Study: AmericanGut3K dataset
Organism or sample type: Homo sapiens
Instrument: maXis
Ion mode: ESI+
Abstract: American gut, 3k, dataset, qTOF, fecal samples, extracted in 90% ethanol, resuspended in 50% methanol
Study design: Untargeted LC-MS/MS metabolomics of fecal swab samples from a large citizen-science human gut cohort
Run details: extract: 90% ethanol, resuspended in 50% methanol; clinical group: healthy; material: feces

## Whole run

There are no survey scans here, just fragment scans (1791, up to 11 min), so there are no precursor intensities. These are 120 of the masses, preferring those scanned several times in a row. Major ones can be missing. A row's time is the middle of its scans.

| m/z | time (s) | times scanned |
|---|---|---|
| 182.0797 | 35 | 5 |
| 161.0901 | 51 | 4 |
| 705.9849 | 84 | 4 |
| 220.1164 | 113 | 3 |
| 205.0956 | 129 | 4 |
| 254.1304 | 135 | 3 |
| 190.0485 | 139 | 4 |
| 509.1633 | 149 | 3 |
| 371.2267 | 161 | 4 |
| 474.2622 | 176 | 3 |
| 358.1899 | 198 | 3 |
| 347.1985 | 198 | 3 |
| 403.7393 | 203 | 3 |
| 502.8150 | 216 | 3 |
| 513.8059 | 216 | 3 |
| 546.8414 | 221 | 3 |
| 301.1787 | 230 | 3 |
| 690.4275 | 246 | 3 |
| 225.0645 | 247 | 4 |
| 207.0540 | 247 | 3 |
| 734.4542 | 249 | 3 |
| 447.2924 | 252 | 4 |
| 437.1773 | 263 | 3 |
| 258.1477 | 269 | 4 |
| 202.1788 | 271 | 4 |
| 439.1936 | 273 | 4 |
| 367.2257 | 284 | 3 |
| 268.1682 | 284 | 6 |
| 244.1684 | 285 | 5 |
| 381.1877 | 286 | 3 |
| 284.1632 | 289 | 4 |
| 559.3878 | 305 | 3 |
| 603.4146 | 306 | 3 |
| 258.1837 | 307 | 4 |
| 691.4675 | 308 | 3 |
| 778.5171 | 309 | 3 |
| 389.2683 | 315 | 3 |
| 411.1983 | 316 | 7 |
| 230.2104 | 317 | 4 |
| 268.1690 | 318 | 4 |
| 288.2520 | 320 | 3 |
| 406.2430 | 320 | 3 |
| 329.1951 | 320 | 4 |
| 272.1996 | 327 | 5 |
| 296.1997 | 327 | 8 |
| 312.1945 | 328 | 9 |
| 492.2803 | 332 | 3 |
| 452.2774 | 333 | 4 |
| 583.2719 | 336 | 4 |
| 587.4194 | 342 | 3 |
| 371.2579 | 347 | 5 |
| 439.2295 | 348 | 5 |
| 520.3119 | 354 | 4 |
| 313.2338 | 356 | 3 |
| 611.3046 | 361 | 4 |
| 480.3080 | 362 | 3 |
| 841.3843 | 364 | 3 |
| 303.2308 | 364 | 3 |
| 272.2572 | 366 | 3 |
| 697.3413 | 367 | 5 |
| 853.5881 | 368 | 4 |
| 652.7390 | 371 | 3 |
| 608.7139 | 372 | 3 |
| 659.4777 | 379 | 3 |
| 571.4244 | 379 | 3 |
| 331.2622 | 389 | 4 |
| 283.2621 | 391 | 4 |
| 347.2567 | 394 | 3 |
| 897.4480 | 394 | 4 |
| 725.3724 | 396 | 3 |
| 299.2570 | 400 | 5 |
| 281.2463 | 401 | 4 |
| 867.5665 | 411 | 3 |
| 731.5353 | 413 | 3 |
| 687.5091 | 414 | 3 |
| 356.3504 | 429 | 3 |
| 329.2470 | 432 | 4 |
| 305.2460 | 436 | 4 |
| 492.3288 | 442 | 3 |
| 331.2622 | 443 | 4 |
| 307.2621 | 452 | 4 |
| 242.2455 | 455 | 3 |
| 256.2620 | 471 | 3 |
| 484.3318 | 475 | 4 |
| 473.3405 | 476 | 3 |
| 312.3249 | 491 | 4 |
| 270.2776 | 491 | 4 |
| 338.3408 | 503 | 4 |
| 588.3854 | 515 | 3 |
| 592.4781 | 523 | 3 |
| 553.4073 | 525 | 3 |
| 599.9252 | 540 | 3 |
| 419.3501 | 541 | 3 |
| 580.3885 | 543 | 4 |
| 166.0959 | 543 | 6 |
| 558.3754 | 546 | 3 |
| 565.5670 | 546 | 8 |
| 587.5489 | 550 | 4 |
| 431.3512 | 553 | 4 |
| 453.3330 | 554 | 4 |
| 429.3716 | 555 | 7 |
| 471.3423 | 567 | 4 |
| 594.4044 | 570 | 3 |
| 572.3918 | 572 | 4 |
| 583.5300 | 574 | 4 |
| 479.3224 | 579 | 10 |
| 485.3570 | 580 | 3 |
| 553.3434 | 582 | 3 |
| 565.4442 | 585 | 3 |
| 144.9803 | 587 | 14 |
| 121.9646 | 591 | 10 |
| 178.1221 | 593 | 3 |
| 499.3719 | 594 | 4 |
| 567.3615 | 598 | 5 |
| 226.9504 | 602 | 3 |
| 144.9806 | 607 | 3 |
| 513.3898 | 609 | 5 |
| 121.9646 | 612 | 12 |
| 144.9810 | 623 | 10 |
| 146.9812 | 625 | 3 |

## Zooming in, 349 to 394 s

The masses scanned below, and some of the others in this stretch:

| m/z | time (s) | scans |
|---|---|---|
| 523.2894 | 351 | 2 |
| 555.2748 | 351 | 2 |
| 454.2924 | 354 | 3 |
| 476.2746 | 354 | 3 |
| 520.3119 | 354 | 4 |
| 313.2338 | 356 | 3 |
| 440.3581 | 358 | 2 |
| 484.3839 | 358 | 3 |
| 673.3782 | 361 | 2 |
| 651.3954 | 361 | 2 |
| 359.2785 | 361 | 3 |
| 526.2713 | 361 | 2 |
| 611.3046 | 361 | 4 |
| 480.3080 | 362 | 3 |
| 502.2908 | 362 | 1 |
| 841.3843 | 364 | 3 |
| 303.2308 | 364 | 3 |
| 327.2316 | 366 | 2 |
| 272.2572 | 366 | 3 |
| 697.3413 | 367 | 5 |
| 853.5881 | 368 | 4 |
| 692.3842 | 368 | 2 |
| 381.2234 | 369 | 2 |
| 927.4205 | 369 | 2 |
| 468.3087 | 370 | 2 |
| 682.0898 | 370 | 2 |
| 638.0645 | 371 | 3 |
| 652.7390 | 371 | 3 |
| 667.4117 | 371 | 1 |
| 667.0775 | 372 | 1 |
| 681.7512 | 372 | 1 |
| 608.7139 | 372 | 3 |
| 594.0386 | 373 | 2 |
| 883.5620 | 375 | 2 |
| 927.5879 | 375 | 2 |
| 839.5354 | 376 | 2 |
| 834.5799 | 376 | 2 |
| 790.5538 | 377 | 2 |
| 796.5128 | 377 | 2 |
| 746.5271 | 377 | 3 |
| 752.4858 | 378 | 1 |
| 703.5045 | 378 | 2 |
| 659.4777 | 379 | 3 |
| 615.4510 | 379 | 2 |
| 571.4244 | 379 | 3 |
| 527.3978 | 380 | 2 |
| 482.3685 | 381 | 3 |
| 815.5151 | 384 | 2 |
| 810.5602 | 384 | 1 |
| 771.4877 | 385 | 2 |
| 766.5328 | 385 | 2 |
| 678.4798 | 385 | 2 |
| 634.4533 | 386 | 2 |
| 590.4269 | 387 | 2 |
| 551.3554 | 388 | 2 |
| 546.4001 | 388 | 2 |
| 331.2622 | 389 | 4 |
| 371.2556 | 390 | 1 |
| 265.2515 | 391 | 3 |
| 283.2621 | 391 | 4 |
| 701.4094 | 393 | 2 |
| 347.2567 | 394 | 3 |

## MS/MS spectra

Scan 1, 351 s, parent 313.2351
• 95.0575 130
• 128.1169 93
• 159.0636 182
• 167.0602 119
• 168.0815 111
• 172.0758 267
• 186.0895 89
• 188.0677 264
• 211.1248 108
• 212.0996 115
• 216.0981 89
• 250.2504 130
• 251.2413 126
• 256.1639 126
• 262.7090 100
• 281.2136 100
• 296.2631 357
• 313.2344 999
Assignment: Tentative composition C18H33O4+. A better scan would help confirm this. Much of the strong signal is not assigned to this ion.

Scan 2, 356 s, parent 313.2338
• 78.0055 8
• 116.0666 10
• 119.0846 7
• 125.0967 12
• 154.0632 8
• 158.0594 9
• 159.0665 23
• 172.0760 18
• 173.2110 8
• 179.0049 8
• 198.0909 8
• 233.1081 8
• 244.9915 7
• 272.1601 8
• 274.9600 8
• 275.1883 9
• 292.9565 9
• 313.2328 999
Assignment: Tentative composition C18H33O4+. This ion alone may not settle the call.

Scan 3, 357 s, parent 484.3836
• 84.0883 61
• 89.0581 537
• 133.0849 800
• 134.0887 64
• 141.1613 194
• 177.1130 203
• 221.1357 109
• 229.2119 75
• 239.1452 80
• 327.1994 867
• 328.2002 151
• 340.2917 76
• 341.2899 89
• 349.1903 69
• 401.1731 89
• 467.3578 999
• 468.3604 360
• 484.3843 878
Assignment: Ion formula C24H54NO8+; adduct and structure open. Likely class: Organooxygen compounds.
Annotated peaks:
- 89.0581 = C4H9O2+
- 133.0849 = C6H13O3+
- 141.1613 = C10H21+
- 221.1357 = C10H21O5+
- 239.1452 = C10H23O6+
- 327.1994 = C14H31O8+
- 467.3578 = C24H51O8+ (NH3 lost)
- 484.3843 = C24H54NO8+ (precursor)

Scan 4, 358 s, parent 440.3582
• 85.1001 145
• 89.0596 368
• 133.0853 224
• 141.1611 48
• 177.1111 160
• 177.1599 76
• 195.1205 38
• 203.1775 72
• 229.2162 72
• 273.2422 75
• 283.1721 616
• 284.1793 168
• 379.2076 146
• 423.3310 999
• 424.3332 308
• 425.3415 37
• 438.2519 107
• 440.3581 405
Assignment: [M+NH4]+ of C22H46O7; a weak lead is CCCCCCCCCCOCCOCCOCCOCCOCCOCCO or something close to it. Likely class: Organooxygen compounds.
Annotated peaks:
- 85.1001 = C6H13+
- 89.0596 = C4H9O2+
- 133.0853 = C6H13O3+
- 177.1111 = C8H17O4+
- 203.1775 = C15H23+
- 229.2162 = C14H29O2+
- 283.1721 = C12H27O7+
- 423.3310 = C22H47O7+ (NH3 lost)
- 440.3581 = C22H50NO7+ (precursor)

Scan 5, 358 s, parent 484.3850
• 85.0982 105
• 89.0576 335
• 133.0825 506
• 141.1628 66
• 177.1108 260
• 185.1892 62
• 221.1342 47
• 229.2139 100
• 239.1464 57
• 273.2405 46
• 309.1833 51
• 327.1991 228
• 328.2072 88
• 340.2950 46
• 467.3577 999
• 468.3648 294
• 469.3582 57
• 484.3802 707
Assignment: [M+NH4]+ of C24H50O8; a weak lead is CCCCCCCCCCOCCOCCOCCOCCOCCOCCOCCO or something close to it. Likely class: Organooxygen compounds.
Annotated peaks:
- 89.0576 = C4H9O2+
- 141.1628 = C10H21+
- 177.1108 = C8H17O4+
- 185.1892 = C12H25O+
- 229.2139 = C14H29O2+
- 239.1464 = C10H23O6+
- 327.1991 = C14H31O8+
- 467.3577 = C24H51O8+ (NH3 lost)
- 484.3802 = C24H54NO8+ (precursor)

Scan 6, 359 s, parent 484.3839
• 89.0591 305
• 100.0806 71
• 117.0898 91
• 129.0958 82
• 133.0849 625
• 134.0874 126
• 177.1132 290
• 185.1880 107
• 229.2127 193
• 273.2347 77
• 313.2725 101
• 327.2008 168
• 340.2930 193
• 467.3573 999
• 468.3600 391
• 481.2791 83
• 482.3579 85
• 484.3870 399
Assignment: Ion formula C24H54NO8+; adduct and structure open. Likely class: Organooxygen compounds.
Annotated peaks:
- 89.0591 = C4H9O2+
- 117.0898 = C6H13O2+
- 133.0849 = C6H13O3+
- 185.1880 = C12H25O+
- 229.2127 = C14H29O2+
- 327.2008 = C14H31O8+
- 467.3573 = C24H51O8+ (NH3 lost)

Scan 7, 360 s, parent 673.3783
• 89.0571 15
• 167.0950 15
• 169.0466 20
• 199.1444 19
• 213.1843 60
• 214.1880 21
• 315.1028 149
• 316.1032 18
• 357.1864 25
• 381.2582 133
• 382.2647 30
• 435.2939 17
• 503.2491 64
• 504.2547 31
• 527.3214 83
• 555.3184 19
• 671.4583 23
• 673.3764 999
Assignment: Tentative composition C32H58NaO13+. A better scan would help confirm this.
Annotated peaks:
- 169.0466 = C6H10NaO4+
- 213.1843 = C13H25O2+
- 435.2939 = C22H43O8+
- 503.2491 = C24H39O11+
- 527.3214 = C28H47O9+
- 673.3764 = C32H58NaO13+ (precursor)
Candidates for C32H58O13 [M+Na]+, with the chance of each:
- Rha-Rha-C10-C10, CCCCCCCC(CC(=O)O)OC(=O)CC(CCCCCCC)OC1OC(C)C(O)C(O)C1OC1OC(C)C(O)C(O)C1O: 27%
- CCCCCCCC(CC(=O)O)OC(=O)CC(CCCCCCC)OC1OC(C)C(O)C(OC2OC(C)C(O)C(O)C2O)C1O: 7%
- CCCCCC(C)C(CC(=O)O)OC(=O)CC(OC1OC(C)C(O)C(O)C1OC1OC(C)C(O)C(O)C1O)C(C)CCCCC: 6%
- not listed: 60%

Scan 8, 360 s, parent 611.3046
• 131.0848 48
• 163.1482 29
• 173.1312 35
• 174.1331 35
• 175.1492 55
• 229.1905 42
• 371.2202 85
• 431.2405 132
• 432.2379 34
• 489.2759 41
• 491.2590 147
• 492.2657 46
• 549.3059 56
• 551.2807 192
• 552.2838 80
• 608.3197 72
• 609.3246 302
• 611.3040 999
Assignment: Tentative composition C29H48NaO12+. A better scan would help confirm this.
Annotated peaks:
- 131.0848 = C10H11+
- 163.1482 = C12H19+
- 173.1312 = C13H17+
- 431.2405 = C23H36NaO6+
- 489.2759 = C26H42NaO7+
- 611.3040 = C29H48NaO12+ (precursor)

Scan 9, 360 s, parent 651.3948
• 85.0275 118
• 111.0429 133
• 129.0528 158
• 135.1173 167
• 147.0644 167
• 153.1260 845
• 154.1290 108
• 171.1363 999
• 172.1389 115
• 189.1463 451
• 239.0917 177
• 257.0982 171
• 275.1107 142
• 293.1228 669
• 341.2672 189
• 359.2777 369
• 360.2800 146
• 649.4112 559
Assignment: Ion C32H59O13+, likely [M+H]+ of C32H58O13; structure open. Likely class: Fatty Acyls.
Annotated peaks:
- 85.0275 = C4H5O2+
- 111.0429 = C6H7O2+
- 129.0528 = C6H9O3+
- 147.0644 = C6H11O4+
- 153.1260 = C10H17O+
- 171.1363 = C10H19O2+
- 189.1463 = C10H21O3+
- 239.0917 = C12H15O5+
- 257.0982 = C12H17O6+
- 275.1107 = C12H19O7+
- 293.1228 = C12H21O8+
- 341.2672 = C20H37O4+
- 359.2777 = C20H39O5+
Candidates for C32H58O13 [M+H]+, with the chance of each:
- Rha-Rha-C10-C10, CCCCCCCC(CC(=O)O)OC(=O)CC(CCCCCCC)OC1OC(C)C(O)C(O)C1OC1OC(C)C(O)C(O)C1O: 49%
- CCCCCCCC(CC(=O)O)OC(=O)CC(CCCCCCC)OC1OC(C)C(O)C(OC2OC(C)C(O)C(O)C2O)C1O: 8%
- not listed: 43%

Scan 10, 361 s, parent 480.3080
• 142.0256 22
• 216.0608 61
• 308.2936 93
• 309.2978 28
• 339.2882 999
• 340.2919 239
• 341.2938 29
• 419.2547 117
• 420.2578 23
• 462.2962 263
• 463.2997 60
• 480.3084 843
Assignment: Fragments are those of a lysophosphatidylethanolamine. Mass fits LPE 18:1, C23H46NO7P, as [M+H]+. The chain is known only by its carbons and double bonds.
Annotated peaks:
- 216.0608 = C5H15NO6P+
- 308.2936 = C20H38NO+
- 339.2882 = C21H39O3+
- 419.2547 = C21H40O6P+ (C2H7NO lost)
- 462.2962 = C23H45NO6P+ (H2O lost)
- 480.3084 = C23H47NO7P+ (precursor)

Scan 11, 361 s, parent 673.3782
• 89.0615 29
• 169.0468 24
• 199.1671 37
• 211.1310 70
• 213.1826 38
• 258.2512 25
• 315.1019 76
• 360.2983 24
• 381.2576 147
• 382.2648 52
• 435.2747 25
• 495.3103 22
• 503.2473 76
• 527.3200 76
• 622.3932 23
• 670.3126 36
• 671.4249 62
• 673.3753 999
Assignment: Elutes with scan 9, and the two masses fit one molecule, C32H58O13, as [M+H]+ there and [M+Na]+ here. [M+Na]+ of C32H58O13; a weak lead is Rha-Rha-C10-C10, CCCCCCCC(CC(=O)O)OC(=O)CC(CCCCCCC)OC1OC(C)C(O)C(O)C1OC1OC(C)C(O)C(O)C1O or something close to it. A better scan would help confirm this.
Annotated peaks:
- 199.1671 = C12H23O2+
- 211.1310 = C12H19O3+
- 213.1826 = C13H25O2+
- 495.3103 = C24H47O10+
- 503.2473 = C24H39O11+
- 527.3200 = C28H47O9+
- 673.3753 = C32H58NaO13+ (precursor)

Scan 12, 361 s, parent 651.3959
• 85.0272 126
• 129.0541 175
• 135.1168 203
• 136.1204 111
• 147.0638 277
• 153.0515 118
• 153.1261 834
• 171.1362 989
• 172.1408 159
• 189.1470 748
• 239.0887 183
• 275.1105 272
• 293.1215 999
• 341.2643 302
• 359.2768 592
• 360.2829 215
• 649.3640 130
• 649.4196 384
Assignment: Elutes with scan 11, and together they fit one molecule, C32H58O13, as [M+Na]+ there and [M+H]+ here. So this ion is probably C32H59O13+.
Annotated peaks:
- 85.0272 = C4H5O2+
- 129.0541 = C6H9O3+
- 135.1168 = C10H15+
- 147.0638 = C6H11O4+
- 153.1261 = C10H17O+
- 171.1362 = C10H19O2+
- 189.1470 = C10H21O3+
- 239.0887 = C12H15O5+
- 275.1105 = C12H19O7+
- 293.1215 = C12H21O8+
- 341.2643 = C20H37O4+
- 359.2768 = C20H39O5+
Candidates for C32H58O13 [M+H]+, with the chance of each:
- Rha-Rha-C10-C10, CCCCCCCC(CC(=O)O)OC(=O)CC(CCCCCCC)OC1OC(C)C(O)C(O)C1OC1OC(C)C(O)C(O)C1O: 49%
- CCCCCCCC(CC(=O)O)OC(=O)CC(CCCCCCC)OC1OC(C)C(O)C(OC2OC(C)C(O)C(O)C2O)C1O: 8%
- not listed: 43%

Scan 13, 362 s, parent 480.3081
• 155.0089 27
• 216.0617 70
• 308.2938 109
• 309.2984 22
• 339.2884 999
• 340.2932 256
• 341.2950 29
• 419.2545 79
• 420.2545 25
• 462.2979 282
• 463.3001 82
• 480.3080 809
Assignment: Level 3: LPE 18:1 | C23H46NO7P | [M+H]+.
Annotated peaks:
- 216.0617 = C5H15NO6P+
- 308.2938 = C20H38NO+
- 339.2884 = C21H39O3+
- 419.2545 = C21H40O6P+ (C2H7NO lost)
- 462.2979 = C23H45NO6P+ (H2O lost)
- 480.3080 = C23H47NO7P+ (precursor)

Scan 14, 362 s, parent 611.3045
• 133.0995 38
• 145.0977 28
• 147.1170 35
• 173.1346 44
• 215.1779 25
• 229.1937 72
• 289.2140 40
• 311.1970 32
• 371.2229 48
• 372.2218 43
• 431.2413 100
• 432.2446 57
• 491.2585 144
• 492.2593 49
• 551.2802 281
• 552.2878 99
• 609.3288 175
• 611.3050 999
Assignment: Tentative composition C29H48NaO12+. A better scan would help confirm this.
Annotated peaks:
- 133.0995 = C10H13+
- 147.1170 = C11H15+
- 215.1779 = C16H23+
- 229.1937 = C17H25+
- 371.2229 = C16H35O9+
- 611.3050 = C29H48NaO12+ (precursor)

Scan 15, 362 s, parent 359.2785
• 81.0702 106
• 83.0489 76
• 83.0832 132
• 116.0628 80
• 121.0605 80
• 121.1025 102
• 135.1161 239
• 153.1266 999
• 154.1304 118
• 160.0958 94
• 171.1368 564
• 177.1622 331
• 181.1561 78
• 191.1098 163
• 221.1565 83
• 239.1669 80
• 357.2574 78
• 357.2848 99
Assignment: Ion C20H39O5+, likely [M+H]+ of C20H38O5; structure open. Likely class: Fatty Acyls.
Annotated peaks:
- 81.0702 = C6H9+
- 83.0489 = C5H7O+
- 135.1161 = C10H15+
- 153.1266 = C10H17O+
- 171.1368 = C10H19O2+
- 177.1622 = C13H21+
- 181.1561 = C12H21O+
Candidates for C20H38O5 [M+H]+, with the chance of each:
- 3-(10-hydroxydecanoyloxy)decanoic acid, CCCCCCCC(CC(=O)O)OC(=O)CCCCCCCCCO: 38%
- not listed: 62%

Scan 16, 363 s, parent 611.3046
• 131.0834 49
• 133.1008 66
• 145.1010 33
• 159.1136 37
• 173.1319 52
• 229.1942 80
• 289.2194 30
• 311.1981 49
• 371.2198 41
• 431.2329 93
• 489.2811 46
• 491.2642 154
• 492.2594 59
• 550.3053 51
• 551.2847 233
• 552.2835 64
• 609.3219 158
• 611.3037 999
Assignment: Tentative composition C29H48NaO12+. A better scan would help confirm this.
Annotated peaks:
- 133.1008 = C10H13+
- 145.1010 = C11H13+
- 173.1319 = C13H17+
- 229.1942 = C17H25+
- 491.2642 = C27H39O8+
- 551.2847 = C29H43O10+
- 611.3037 = C29H48NaO12+ (precursor)

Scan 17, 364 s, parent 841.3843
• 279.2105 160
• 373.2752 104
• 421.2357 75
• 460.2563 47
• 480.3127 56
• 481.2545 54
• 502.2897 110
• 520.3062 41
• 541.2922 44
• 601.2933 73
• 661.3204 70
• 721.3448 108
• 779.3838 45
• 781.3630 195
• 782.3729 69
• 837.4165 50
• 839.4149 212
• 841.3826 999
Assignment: Tentative composition C41H54N8NaO10+. A better scan would help confirm this.
Annotated peaks:
- 779.3838 = C40H52N8NaO7+ (CH2O3 lost)
- 841.3826 = C41H54N8NaO10+ (precursor)

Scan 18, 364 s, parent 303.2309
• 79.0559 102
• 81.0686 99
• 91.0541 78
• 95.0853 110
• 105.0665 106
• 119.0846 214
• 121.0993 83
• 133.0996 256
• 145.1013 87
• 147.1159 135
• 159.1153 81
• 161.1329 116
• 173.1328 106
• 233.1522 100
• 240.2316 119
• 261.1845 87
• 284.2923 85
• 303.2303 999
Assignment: Ion formula C20H31O2+; adduct and structure open.
Annotated peaks:
- 81.0686 = C6H9+
- 91.0541 = C7H7+
- 95.0853 = C7H11+
- 119.0846 = C9H11+
- 121.0993 = C9H13+
- 133.0996 = C10H13+
- 145.1013 = C11H13+
- 147.1159 = C11H15+
- 159.1153 = C12H15+
- 233.1522 = C15H21O2+ (C5H10 lost)
- 261.1845 = C17H25O2+ (C3H6 lost)
- 303.2303 = C20H31O2+ (precursor)

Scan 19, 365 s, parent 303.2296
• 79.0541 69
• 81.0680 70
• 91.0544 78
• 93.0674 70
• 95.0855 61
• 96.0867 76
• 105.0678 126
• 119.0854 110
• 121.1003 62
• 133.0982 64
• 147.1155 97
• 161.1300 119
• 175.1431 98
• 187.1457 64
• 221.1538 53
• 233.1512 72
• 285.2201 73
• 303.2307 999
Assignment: Ion formula C20H31O2+; adduct and structure open.
Annotated peaks:
- 79.0541 = C6H7+
- 81.0680 = C6H9+
- 91.0544 = C7H7+
- 95.0855 = C7H11+
- 105.0678 = C8H9+
- 119.0854 = C9H11+
- 121.1003 = C9H13+
- 147.1155 = C11H15+
- 161.1300 = C12H17+
- 187.1457 = C14H19+
- 221.1538 = C14H21O2+ (C6H10 lost)
- 233.1512 = C15H21O2+ (C5H10 lost)
- 285.2201 = C20H29O+ (H2O lost)
- 303.2307 = C20H31O2+ (precursor)

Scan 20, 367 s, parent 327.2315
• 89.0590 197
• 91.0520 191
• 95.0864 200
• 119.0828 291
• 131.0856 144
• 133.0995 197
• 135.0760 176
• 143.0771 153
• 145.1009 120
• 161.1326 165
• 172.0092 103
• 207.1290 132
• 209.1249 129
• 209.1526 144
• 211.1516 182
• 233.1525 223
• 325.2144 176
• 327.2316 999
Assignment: Tentative composition C22H31O2+.

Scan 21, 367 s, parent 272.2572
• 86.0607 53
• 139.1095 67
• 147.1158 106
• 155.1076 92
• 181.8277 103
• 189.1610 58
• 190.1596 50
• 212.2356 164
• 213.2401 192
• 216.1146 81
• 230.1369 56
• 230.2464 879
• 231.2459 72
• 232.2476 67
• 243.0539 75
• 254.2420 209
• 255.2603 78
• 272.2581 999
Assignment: Ion formula C16H34NO2+; adduct and structure open.
Annotated peaks:
- 86.0607 = C4H8NO+
- 139.1095 = C9H15O+
- 147.1158 = C11H15+
- 212.2356 = C14H30N+ (C2H4O2 lost)
- 230.2464 = C14H32NO+ (C2H2O lost)
- 272.2581 = C16H34NO2+ (precursor)

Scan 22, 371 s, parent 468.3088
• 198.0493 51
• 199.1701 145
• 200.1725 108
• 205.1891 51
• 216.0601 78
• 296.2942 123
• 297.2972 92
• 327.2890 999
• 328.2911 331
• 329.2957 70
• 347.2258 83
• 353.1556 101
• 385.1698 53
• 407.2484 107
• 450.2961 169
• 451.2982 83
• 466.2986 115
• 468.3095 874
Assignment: Lipid: LPE 17:0 (C22H46NO7P, [M+H]+).
Annotated peaks:
- 198.0493 = C5H13NO5P+
- 216.0601 = C5H15NO6P+
- 296.2942 = C19H38NO+
- 327.2890 = C20H39O3+
- 450.2961 = C22H45NO6P+ (H2O lost)
- 468.3095 = C22H47NO7P+ (precursor)

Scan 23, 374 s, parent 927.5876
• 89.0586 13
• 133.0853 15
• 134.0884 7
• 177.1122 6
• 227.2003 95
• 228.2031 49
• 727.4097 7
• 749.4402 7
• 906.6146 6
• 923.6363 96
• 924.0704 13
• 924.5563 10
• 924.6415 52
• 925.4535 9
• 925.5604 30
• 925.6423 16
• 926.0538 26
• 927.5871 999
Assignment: Tentative composition C44H88NaO18+. A better scan would help confirm this.

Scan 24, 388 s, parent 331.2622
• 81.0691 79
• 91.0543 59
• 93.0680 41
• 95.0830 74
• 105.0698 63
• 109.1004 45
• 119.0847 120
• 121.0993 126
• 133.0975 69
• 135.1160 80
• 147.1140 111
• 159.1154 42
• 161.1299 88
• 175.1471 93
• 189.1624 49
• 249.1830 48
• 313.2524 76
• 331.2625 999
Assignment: Ion formula C22H35O2+; adduct and structure open.
Annotated peaks:
- 81.0691 = C6H9+
- 91.0543 = C7H7+
- 93.0680 = C7H9+
- 105.0698 = C8H9+
- 109.1004 = C8H13+
- 119.0847 = C9H11+
- 121.0993 = C9H13+
- 135.1160 = C10H15+
- 159.1154 = C12H15+
- 161.1299 = C12H17+
- 175.1471 = C13H19+
- 189.1624 = C14H21+
- 249.1830 = C16H25O2+ (C6H10 lost)
- 313.2524 = C22H33O+ (H2O lost)
- 331.2625 = C22H35O2+ (precursor)

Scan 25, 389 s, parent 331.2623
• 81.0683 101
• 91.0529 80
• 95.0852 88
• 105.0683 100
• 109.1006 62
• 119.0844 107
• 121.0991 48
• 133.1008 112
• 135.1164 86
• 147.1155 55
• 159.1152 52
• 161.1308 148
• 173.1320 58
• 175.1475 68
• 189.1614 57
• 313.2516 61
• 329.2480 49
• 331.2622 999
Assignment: Ion formula C22H35O2+; adduct and structure open.
Annotated peaks:
- 81.0683 = C6H9+
- 91.0529 = C7H7+
- 95.0852 = C7H11+
- 105.0683 = C8H9+
- 109.1006 = C8H13+
- 119.0844 = C9H11+
- 121.0991 = C9H13+
- 133.1008 = C10H13+
- 135.1164 = C10H15+
- 147.1155 = C11H15+
- 159.1152 = C12H15+
- 161.1308 = C12H17+
- 173.1320 = C13H17+
- 175.1475 = C13H19+
- 189.1614 = C14H21+
- 313.2516 = C22H33O+ (H2O lost)
- 331.2622 = C22H35O2+ (precursor)

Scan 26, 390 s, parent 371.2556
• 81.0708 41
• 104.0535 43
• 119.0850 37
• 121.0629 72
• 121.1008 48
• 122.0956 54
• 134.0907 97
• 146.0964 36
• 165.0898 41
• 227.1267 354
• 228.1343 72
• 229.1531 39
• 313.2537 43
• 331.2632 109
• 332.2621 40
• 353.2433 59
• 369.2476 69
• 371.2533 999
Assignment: Ion formula C22H36NaO3+; adduct and structure open. This ion alone may not settle the call.

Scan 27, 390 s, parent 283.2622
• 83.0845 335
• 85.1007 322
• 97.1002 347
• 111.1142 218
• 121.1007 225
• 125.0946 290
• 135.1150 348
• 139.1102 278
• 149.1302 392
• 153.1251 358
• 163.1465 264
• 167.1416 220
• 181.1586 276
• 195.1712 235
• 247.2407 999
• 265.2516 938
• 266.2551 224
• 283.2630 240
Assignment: Ion formula C18H35O2+; adduct and structure open. Likely class: Fatty Acyls.
Annotated peaks:
- 83.0845 = C6H11+
- 85.1007 = C6H13+
- 97.1002 = C7H13+
- 121.1007 = C9H13+
- 125.0946 = C8H13O+
- 135.1150 = C10H15+
- 139.1102 = C9H15O+
- 149.1302 = C11H17+
- 153.1251 = C10H17O+
- 167.1416 = C11H19O+
- 181.1586 = C12H21O+
- 195.1712 = C13H23O+ (C5H12O lost)
- 247.2407 = C18H31+ (2 H2O lost)
- 265.2516 = C18H33O+ (H2O lost)
- 283.2630 = C18H35O2+ (precursor)

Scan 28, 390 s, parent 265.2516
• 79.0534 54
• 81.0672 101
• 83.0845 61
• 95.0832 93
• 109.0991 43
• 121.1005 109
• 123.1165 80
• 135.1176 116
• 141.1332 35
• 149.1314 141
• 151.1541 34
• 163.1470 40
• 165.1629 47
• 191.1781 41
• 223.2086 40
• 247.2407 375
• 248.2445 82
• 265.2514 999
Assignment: Ion formula C18H33O+; adduct and structure open.
Annotated peaks:
- 79.0534 = C6H7+
- 83.0845 = C6H11+
- 109.0991 = C8H13+
- 121.1005 = C9H13+
- 123.1165 = C9H15+
- 149.1314 = C11H17+
- 163.1470 = C12H19+
- 165.1629 = C12H21+
- 191.1781 = C14H23+ (C4H10O lost)
- 247.2407 = C18H31+ (H2O lost)
- 265.2514 = C18H33O+ (precursor)

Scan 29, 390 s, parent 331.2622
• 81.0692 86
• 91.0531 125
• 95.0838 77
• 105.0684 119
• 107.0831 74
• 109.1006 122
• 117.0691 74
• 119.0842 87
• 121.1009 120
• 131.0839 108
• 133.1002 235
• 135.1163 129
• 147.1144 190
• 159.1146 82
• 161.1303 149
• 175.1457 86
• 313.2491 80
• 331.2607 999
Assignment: Ion formula C22H35O2+; adduct and structure open. Likely class: Fatty Acyls.
Annotated peaks:
- 81.0692 = C6H9+
- 91.0531 = C7H7+
- 95.0838 = C7H11+
- 105.0684 = C8H9+
- 109.1006 = C8H13+
- 117.0691 = C9H9+
- 119.0842 = C9H11+
- 121.1009 = C9H13+
- 131.0839 = C10H11+
- 133.1002 = C10H13+
- 135.1163 = C10H15+
- 147.1144 = C11H15+
- 159.1146 = C12H15+
- 161.1303 = C12H17+
- 175.1457 = C13H19+
- 313.2491 = C22H33O+ (H2O lost)
- 331.2607 = C22H35O2+ (precursor)

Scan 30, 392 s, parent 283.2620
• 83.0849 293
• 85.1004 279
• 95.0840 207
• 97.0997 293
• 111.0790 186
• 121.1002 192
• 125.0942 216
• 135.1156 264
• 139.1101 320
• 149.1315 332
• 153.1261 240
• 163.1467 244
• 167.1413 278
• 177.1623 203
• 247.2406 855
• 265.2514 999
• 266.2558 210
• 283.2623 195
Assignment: Ion formula C18H35O2+; adduct and structure open.
Annotated peaks:
- 83.0849 = C6H11+
- 85.1004 = C6H13+
- 95.0840 = C7H11+
- 97.0997 = C7H13+
- 111.0790 = C7H11O+
- 121.1002 = C9H13+
- 125.0942 = C8H13O+
- 135.1156 = C10H15+
- 139.1101 = C9H15O+
- 149.1315 = C11H17+
- 153.1261 = C10H17O+
- 167.1413 = C11H19O+
- 247.2406 = C18H31+ (2 H2O lost)
- 265.2514 = C18H33O+ (H2O lost)
- 283.2623 = C18H35O2+ (precursor)

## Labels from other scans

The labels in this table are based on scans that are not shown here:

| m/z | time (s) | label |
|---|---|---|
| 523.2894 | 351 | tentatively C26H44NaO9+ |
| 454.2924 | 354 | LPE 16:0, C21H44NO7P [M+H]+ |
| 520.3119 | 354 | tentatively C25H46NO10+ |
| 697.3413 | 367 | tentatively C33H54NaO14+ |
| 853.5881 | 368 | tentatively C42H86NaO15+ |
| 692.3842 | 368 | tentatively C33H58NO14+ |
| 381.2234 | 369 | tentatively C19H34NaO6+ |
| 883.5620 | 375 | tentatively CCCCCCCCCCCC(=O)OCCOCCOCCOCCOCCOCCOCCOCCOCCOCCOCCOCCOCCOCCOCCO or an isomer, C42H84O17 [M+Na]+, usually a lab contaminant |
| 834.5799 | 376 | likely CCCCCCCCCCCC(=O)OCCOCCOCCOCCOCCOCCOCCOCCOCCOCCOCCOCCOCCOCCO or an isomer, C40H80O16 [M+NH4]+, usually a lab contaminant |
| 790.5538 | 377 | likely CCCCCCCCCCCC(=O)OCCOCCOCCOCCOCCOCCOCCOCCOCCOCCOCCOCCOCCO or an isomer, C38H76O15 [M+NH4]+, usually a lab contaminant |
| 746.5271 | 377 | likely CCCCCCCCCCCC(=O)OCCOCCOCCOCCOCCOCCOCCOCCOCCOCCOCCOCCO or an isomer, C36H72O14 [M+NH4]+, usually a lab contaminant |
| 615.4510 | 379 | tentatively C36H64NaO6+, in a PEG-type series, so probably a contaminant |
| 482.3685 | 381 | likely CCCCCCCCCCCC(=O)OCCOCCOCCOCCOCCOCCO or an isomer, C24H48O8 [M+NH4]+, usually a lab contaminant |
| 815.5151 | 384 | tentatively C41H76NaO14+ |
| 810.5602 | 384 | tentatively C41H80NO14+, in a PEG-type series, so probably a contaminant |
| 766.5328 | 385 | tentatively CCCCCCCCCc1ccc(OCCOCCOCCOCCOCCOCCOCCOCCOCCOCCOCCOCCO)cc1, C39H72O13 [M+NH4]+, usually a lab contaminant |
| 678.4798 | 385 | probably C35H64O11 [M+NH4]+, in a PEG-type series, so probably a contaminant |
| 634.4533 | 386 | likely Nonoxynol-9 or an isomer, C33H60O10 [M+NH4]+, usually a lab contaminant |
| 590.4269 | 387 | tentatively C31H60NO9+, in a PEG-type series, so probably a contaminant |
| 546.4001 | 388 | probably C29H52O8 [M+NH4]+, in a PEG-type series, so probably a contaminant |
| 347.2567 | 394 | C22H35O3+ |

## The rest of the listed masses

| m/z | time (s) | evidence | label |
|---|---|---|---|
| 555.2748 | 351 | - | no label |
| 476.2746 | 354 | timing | probably [M+Na]+ of the molecule that gives 454.2924 (LPE 16:0) |
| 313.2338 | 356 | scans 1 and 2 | tentatively C18H33O4+ (the spectrum may be mixed) |
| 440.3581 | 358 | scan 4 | tentatively CCCCCCCCCCOCCOCCOCCOCCOCCOCCO or an isomer, C22H46O7 [M+NH4]+, usually a lab contaminant |
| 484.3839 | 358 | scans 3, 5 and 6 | tentatively CCCCCCCCCCOCCOCCOCCOCCOCCOCCOCCO or an isomer, C24H50O8 [M+NH4]+, usually a lab contaminant |
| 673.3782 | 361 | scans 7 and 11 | tentatively Rha-Rha-C10-C10 or an isomer, C32H58O13 [M+Na]+ |
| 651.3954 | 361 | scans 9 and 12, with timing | probably [M+H]+ of the molecule that gives 673.3782 (tentatively Rha-Rha-C10-C10 or an isomer) |
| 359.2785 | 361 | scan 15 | probably C20H38O5 [M+H]+ |
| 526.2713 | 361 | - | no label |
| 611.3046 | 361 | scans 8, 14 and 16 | tentatively C29H48NaO12+ |
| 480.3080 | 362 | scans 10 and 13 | LPE 18:1, C23H46NO7P [M+H]+ |
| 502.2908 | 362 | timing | probably [M+Na]+ of the molecule that gives 480.3080 (LPE 18:1) |
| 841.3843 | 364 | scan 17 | tentatively C41H54N8NaO10+ |
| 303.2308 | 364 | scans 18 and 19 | C20H31O2+ |
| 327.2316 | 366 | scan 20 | tentatively C22H31O2+ |
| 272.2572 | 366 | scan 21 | C16H34NO2+ |
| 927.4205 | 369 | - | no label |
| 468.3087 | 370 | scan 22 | LPE 17:0, C22H46NO7P [M+H]+ |
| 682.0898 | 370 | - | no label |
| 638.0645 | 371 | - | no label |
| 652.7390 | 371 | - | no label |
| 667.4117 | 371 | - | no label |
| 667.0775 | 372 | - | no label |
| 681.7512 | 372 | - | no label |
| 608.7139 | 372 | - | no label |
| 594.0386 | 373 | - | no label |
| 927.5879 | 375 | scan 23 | tentatively C44H88NaO18+ |
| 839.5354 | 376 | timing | probably [M+Na]+ of the molecule that gives 834.5799 (C40H80O16), usually a lab contaminant |
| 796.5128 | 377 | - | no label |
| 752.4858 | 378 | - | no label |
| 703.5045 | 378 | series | probably a PEG-type polymer or detergent, one of a series 44.026 Da apart in neutral mass |
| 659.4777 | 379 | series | probably a PEG-type polymer or detergent, one of a series 44.026 Da apart in neutral mass |
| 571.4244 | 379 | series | probably a PEG-type polymer or detergent, one of a series 44.026 Da apart in neutral mass |
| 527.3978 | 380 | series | probably a PEG-type polymer or detergent, one of a series 44.026 Da apart in neutral mass |
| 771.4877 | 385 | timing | probably [M+Na]+ of the molecule that gives 766.5328 (C39H72O13), usually a lab contaminant |
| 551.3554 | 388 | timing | probably [M+Na]+ of the molecule that gives 546.4001 (C29H52O8), in a PEG-type series, so probably a contaminant |
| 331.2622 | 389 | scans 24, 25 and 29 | C22H35O2+ |
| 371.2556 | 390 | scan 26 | probably C22H36NaO3+ |
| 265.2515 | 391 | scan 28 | C18H33O+ |
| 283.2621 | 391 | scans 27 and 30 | C18H35O2+ |
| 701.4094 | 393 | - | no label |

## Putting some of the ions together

- At 354 s, 2 masses probably come from one molecule, LPE 16:0 (C21H44NO7P): 454.2924 [M+H]+ and 476.2746 [M+Na]+.
- At 361 s, 2 masses probably come from one molecule, tentatively Rha-Rha-C10-C10 or an isomer (C32H58O13): 673.3782 [M+Na]+ and 651.3954 [M+H]+.
- At 362 s, 2 masses probably come from one molecule, LPE 18:1 (C23H46NO7P): 480.3080 [M+H]+ and 502.2908 [M+Na]+.
- At 376 s, 2 masses probably come from one molecule, likely CCCCCCCCCCCC(=O)OCCOCCOCCOCCOCCOCCOCCOCCOCCOCCOCCOCCOCCOCCO or an isomer (C40H80O16), usually a lab contaminant: 834.5799 [M+NH4]+ and 839.5354 [M+Na]+.
- At 385 s, 2 masses probably come from one molecule, tentatively CCCCCCCCCc1ccc(OCCOCCOCCOCCOCCOCCOCCOCCOCCOCCOCCOCCO)cc1 (C39H72O13), usually a lab contaminant: 766.5328 [M+NH4]+ and 771.4877 [M+Na]+.
- At 388 s, 2 masses probably come from one molecule, C29H52O8, in a PEG-type series, so probably a contaminant: 546.4001 [M+NH4]+ and 551.3554 [M+Na]+.